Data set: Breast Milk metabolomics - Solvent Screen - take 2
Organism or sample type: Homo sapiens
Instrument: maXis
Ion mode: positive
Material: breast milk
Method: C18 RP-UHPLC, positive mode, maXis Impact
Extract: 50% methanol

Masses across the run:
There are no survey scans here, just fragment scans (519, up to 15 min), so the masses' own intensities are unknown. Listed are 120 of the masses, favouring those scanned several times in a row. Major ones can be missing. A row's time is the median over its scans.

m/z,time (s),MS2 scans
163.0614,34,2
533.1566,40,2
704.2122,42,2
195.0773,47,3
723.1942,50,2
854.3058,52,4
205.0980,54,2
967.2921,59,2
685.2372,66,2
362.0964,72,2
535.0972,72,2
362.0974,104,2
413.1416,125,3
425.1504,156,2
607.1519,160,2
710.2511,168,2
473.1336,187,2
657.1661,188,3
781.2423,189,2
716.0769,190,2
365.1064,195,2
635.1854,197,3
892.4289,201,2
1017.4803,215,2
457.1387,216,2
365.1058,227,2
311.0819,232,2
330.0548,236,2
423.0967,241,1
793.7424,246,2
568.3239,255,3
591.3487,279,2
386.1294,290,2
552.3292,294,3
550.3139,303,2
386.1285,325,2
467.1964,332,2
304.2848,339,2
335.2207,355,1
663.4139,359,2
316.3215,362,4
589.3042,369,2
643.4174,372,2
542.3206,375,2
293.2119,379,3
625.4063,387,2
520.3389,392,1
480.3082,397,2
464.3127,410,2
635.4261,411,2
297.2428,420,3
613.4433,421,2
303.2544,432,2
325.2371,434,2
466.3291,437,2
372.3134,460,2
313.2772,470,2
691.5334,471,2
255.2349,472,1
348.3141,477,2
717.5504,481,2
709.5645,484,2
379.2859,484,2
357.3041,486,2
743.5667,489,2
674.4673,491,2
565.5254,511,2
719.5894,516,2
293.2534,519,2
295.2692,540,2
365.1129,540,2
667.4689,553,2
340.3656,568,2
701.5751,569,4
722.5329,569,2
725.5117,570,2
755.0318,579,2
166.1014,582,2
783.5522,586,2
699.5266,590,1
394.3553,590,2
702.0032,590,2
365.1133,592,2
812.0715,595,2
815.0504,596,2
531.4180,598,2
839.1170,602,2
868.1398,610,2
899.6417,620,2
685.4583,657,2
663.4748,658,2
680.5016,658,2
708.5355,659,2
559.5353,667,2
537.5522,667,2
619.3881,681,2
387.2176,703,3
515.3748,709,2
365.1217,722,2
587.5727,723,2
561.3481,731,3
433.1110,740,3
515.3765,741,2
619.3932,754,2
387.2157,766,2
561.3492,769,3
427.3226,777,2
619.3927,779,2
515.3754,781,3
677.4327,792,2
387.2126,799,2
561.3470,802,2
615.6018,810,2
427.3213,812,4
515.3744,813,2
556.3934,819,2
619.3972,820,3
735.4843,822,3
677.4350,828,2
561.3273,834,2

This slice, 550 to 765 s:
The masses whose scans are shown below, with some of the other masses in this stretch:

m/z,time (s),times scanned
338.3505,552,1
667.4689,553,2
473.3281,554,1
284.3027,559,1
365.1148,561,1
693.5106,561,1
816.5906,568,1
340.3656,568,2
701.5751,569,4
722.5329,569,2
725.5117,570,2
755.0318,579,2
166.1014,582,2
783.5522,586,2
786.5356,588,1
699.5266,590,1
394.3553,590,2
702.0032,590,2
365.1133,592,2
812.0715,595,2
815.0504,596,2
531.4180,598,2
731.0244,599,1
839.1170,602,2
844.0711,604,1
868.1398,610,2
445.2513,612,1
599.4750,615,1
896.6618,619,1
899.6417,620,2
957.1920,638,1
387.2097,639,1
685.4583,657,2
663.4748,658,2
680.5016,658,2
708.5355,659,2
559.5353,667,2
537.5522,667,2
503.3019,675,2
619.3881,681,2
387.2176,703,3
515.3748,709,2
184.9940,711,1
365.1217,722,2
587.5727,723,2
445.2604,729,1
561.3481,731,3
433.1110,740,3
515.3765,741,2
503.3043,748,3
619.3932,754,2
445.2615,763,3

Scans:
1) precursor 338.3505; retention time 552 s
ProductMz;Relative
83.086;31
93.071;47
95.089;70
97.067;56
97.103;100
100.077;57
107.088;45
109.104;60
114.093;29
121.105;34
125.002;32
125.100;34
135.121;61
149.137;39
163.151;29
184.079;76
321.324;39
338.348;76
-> Precursor loses NH3 to 321.324. By mass alone: 114.093 C6H12NO+, 93.071 C7H9+, 83.086 C6H11+.

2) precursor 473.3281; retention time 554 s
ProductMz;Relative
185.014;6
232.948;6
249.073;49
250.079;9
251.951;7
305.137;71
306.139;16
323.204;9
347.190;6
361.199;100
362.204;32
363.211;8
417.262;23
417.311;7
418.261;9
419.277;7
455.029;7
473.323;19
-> Tentatively CC(C=O)=CC=COC(=O)CC(C)C1CCC2C3C(O)CC4CC(O)CCC4(C)C3CCC12C or a related isomer (C29H44O5, [M+H]+). A better scan would help confirm this. Confidence 0.54.
Assigned peaks: 249.073 C13H13O5+; 305.137 C17H21O5+; 361.199 C21H29O5+; 417.262 C25H37O5+ (loss of C4H8); 419.277 C25H39O5+ (loss of C4H6); 473.323 C29H45O5+ precursor
Chance of each structure for C29H44O5 [M+H]+: CC(C=O)=CC=COC(=O)CC(C)C1CCC2C3C(O)CC4CC(O)CCC4(C)C3CCC12C 0.15; something else 0.85

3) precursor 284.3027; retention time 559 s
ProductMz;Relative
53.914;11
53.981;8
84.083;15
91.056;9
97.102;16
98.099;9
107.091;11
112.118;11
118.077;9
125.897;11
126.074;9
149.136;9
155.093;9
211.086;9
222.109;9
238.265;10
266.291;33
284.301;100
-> Precursor loses H2O to 266.291.

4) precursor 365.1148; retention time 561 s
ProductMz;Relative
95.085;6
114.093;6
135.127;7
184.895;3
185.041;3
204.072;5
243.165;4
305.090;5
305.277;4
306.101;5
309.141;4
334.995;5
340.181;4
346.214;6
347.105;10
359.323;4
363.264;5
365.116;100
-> Tentatively Cn1c(-c2c(CCC(=O)O)oc3cc(O)ccc3c2=O)nc2ccccc21 (C20H16N2O5, [M+H]+).

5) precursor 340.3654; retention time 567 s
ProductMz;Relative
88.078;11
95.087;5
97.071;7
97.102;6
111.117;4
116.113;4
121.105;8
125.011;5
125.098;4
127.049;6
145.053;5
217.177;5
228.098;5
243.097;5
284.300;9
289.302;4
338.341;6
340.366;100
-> Precursor loses C4H8 to 284.300. By mass alone: 125.098 C8H13O+, 111.117 C8H15+, 97.102 C7H13+, 95.087 C7H11+.

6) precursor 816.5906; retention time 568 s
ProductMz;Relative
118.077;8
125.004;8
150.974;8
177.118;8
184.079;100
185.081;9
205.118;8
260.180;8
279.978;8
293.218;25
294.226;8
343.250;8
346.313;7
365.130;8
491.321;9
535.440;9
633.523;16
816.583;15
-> Best ion formula, uncertain: C48H83NO7P+. Much of the strong signal is not assigned to this ion.

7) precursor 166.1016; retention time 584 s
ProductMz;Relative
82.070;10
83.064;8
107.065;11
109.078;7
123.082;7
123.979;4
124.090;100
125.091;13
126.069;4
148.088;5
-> Precursor loses C2H2O to 124.090. By mass alone: 123.082 C8H11O+.

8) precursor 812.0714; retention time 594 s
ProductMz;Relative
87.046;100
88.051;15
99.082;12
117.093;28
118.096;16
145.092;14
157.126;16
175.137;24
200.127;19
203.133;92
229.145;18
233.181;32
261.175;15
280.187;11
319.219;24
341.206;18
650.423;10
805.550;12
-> By mass alone: 118.096 C4H12N3O+, 117.093 C6H13O2+, 87.046 C4H7O2+.

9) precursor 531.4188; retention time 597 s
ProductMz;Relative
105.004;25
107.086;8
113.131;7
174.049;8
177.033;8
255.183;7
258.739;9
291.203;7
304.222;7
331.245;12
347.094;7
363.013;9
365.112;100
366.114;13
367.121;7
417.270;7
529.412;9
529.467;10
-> By mass alone: 113.131 C8H17+, 107.086 C8H11+.

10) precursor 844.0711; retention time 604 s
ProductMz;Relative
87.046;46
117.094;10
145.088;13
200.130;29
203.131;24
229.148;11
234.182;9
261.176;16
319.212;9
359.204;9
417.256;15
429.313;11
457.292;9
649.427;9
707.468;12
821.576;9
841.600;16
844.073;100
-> By mass alone: 87.046 C4H7O2+.

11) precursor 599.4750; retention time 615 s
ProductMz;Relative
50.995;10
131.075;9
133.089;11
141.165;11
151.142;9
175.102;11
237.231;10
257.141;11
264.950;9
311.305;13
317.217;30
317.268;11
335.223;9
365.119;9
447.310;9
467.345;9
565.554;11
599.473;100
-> By mass alone: 141.165 C10H21+.

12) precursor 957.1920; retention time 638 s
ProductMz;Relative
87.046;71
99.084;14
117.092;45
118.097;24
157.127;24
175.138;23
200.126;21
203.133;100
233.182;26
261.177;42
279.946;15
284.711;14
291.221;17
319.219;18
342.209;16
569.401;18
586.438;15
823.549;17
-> By mass alone: 118.097 C4H12N3O+, 117.092 C6H13O2+.

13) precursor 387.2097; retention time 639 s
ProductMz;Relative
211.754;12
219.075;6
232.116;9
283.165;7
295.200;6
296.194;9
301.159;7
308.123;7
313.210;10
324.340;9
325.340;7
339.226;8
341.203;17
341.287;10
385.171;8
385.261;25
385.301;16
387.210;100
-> Precursor loses CH2O2 to 341.203, C2H2O3 to 313.210.

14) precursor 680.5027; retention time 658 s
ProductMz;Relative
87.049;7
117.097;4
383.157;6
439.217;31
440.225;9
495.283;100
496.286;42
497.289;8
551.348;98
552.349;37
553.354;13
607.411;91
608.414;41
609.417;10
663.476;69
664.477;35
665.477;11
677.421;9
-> Tentative formulas, best first: C34H70N3O10+, score 0.09. Precursor loses NH3 to 663.476.

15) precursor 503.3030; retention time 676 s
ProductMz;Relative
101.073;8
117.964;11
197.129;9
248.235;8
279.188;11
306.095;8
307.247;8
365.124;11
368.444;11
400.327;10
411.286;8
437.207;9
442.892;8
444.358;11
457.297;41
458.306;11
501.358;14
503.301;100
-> Precursor loses CH2O2 to 457.297.

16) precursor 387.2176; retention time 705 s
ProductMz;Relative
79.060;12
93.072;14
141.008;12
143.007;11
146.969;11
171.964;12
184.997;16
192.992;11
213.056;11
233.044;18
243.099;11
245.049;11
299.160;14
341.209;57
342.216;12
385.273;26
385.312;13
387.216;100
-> Best ion formula, uncertain: C23H31O5+. Much of the strong signal is not assigned to this ion.

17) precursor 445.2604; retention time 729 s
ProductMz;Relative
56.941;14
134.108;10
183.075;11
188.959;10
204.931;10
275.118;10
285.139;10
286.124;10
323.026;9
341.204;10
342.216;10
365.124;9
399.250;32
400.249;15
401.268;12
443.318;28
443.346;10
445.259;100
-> Precursor loses CO2 to 401.268.

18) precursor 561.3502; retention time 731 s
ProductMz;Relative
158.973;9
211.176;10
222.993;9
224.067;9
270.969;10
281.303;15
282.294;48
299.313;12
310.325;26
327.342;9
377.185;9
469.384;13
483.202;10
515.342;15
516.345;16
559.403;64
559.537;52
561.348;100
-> Precursor loses CH2O2 to 515.342.

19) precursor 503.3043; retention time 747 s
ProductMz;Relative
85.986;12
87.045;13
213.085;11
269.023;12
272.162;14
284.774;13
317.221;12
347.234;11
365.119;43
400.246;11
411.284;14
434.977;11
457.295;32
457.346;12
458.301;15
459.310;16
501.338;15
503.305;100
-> Precursor loses CO2 to 459.310, CH2O2 to 457.295. By mass alone: 87.045 C4H7O2+.

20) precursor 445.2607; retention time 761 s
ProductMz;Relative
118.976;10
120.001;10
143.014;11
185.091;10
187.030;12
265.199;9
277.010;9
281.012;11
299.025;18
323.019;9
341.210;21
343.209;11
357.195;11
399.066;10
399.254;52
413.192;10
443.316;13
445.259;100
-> Precursor loses CH2O2 to 399.254, C6H12O6 to 265.199.

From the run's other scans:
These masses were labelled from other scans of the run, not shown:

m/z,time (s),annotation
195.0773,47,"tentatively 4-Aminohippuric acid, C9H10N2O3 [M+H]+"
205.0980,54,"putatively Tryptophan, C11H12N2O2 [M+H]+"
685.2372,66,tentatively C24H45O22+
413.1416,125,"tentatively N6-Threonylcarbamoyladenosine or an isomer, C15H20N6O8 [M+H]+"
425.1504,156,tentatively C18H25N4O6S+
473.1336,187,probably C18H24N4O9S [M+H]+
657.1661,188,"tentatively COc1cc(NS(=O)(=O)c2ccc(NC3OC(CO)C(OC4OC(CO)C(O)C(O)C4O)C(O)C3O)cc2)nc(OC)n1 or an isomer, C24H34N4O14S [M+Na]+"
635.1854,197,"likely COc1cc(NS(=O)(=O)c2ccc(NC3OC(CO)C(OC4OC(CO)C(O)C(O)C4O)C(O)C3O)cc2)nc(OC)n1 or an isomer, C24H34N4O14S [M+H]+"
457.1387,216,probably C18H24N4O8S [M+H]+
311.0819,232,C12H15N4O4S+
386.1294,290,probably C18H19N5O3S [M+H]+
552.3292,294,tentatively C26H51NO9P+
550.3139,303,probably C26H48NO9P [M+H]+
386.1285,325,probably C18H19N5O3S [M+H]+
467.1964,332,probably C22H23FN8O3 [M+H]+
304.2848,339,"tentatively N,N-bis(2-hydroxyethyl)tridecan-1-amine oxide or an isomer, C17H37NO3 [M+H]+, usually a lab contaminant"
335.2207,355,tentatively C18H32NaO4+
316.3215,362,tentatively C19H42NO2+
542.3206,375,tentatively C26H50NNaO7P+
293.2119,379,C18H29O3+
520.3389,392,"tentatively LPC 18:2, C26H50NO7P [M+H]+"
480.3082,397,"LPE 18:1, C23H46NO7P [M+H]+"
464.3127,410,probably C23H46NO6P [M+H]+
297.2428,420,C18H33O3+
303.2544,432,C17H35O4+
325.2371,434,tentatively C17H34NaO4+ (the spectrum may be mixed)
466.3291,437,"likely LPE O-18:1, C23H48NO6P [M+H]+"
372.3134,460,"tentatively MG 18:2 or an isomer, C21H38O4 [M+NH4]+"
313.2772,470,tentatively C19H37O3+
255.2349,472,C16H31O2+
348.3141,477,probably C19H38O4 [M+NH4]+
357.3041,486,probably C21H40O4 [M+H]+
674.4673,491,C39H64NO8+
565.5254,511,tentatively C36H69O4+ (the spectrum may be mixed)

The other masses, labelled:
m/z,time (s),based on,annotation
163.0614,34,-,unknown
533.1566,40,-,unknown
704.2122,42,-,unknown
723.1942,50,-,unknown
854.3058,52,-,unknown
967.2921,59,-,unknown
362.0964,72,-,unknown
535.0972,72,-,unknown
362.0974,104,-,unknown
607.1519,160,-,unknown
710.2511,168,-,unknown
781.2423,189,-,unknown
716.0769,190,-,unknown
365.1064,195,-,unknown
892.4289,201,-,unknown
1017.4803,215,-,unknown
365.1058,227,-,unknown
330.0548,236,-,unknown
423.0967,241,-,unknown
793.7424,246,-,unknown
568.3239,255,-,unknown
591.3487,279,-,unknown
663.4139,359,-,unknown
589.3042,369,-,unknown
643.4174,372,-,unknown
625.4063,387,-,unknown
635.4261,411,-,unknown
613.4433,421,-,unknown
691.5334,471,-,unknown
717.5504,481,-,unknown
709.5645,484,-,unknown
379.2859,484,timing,probably [M+Na]+ of the molecule that gives 357.3041 (C21H40O4)
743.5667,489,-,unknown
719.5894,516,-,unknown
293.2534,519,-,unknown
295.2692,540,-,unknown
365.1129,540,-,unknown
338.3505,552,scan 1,unknown
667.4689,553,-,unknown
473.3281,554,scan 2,"tentatively CC(C=O)=CC=COC(=O)CC(C)C1CCC2C3C(O)CC4CC(O)CCC4(C)C3CCC12C or an isomer, C29H44O5 [M+H]+"
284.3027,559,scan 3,unknown
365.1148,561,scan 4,"tentatively Cn1c(-c2c(CCC(=O)O)oc3cc(O)ccc3c2=O)nc2ccccc21, C20H16N2O5 [M+H]+"
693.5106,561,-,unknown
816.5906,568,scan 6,tentatively C48H83NO7P+ (the spectrum may be mixed)
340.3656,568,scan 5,unknown
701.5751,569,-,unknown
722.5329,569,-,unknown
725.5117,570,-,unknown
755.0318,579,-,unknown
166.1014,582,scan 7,unknown
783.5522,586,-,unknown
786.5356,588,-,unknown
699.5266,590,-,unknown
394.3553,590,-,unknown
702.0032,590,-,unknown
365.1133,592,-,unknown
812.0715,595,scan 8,unknown
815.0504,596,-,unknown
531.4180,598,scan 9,unknown
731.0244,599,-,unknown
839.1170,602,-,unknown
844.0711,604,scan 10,unknown
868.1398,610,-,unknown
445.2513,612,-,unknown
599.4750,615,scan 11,unknown
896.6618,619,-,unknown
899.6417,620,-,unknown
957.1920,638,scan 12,unknown
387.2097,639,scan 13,unknown
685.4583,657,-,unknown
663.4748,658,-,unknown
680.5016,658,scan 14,unknown
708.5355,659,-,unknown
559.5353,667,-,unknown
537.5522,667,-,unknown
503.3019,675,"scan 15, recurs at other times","unknown (perhaps background, or a peak's tail)"
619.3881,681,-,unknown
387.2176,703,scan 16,tentatively C23H31O5+ (the spectrum may be mixed)
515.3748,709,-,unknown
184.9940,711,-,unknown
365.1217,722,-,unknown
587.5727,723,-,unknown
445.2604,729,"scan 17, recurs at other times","unknown (perhaps background, or a peak's tail)"
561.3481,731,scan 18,unknown
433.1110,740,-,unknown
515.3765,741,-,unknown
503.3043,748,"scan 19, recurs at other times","unknown (perhaps background, or a peak's tail)"
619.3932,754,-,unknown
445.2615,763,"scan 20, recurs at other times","unknown (perhaps background, or a peak's tail)"
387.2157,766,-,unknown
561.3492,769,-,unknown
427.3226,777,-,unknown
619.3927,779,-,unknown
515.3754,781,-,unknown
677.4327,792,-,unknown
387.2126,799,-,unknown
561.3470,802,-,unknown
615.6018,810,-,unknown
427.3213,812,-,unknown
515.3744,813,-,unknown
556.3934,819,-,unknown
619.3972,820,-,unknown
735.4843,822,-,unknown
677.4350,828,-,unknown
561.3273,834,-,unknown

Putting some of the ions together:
- At 486 s, 2 masses probably come from one molecule, C21H40O4: 357.3041 [M+H]+ and 379.2859 [M+Na]+.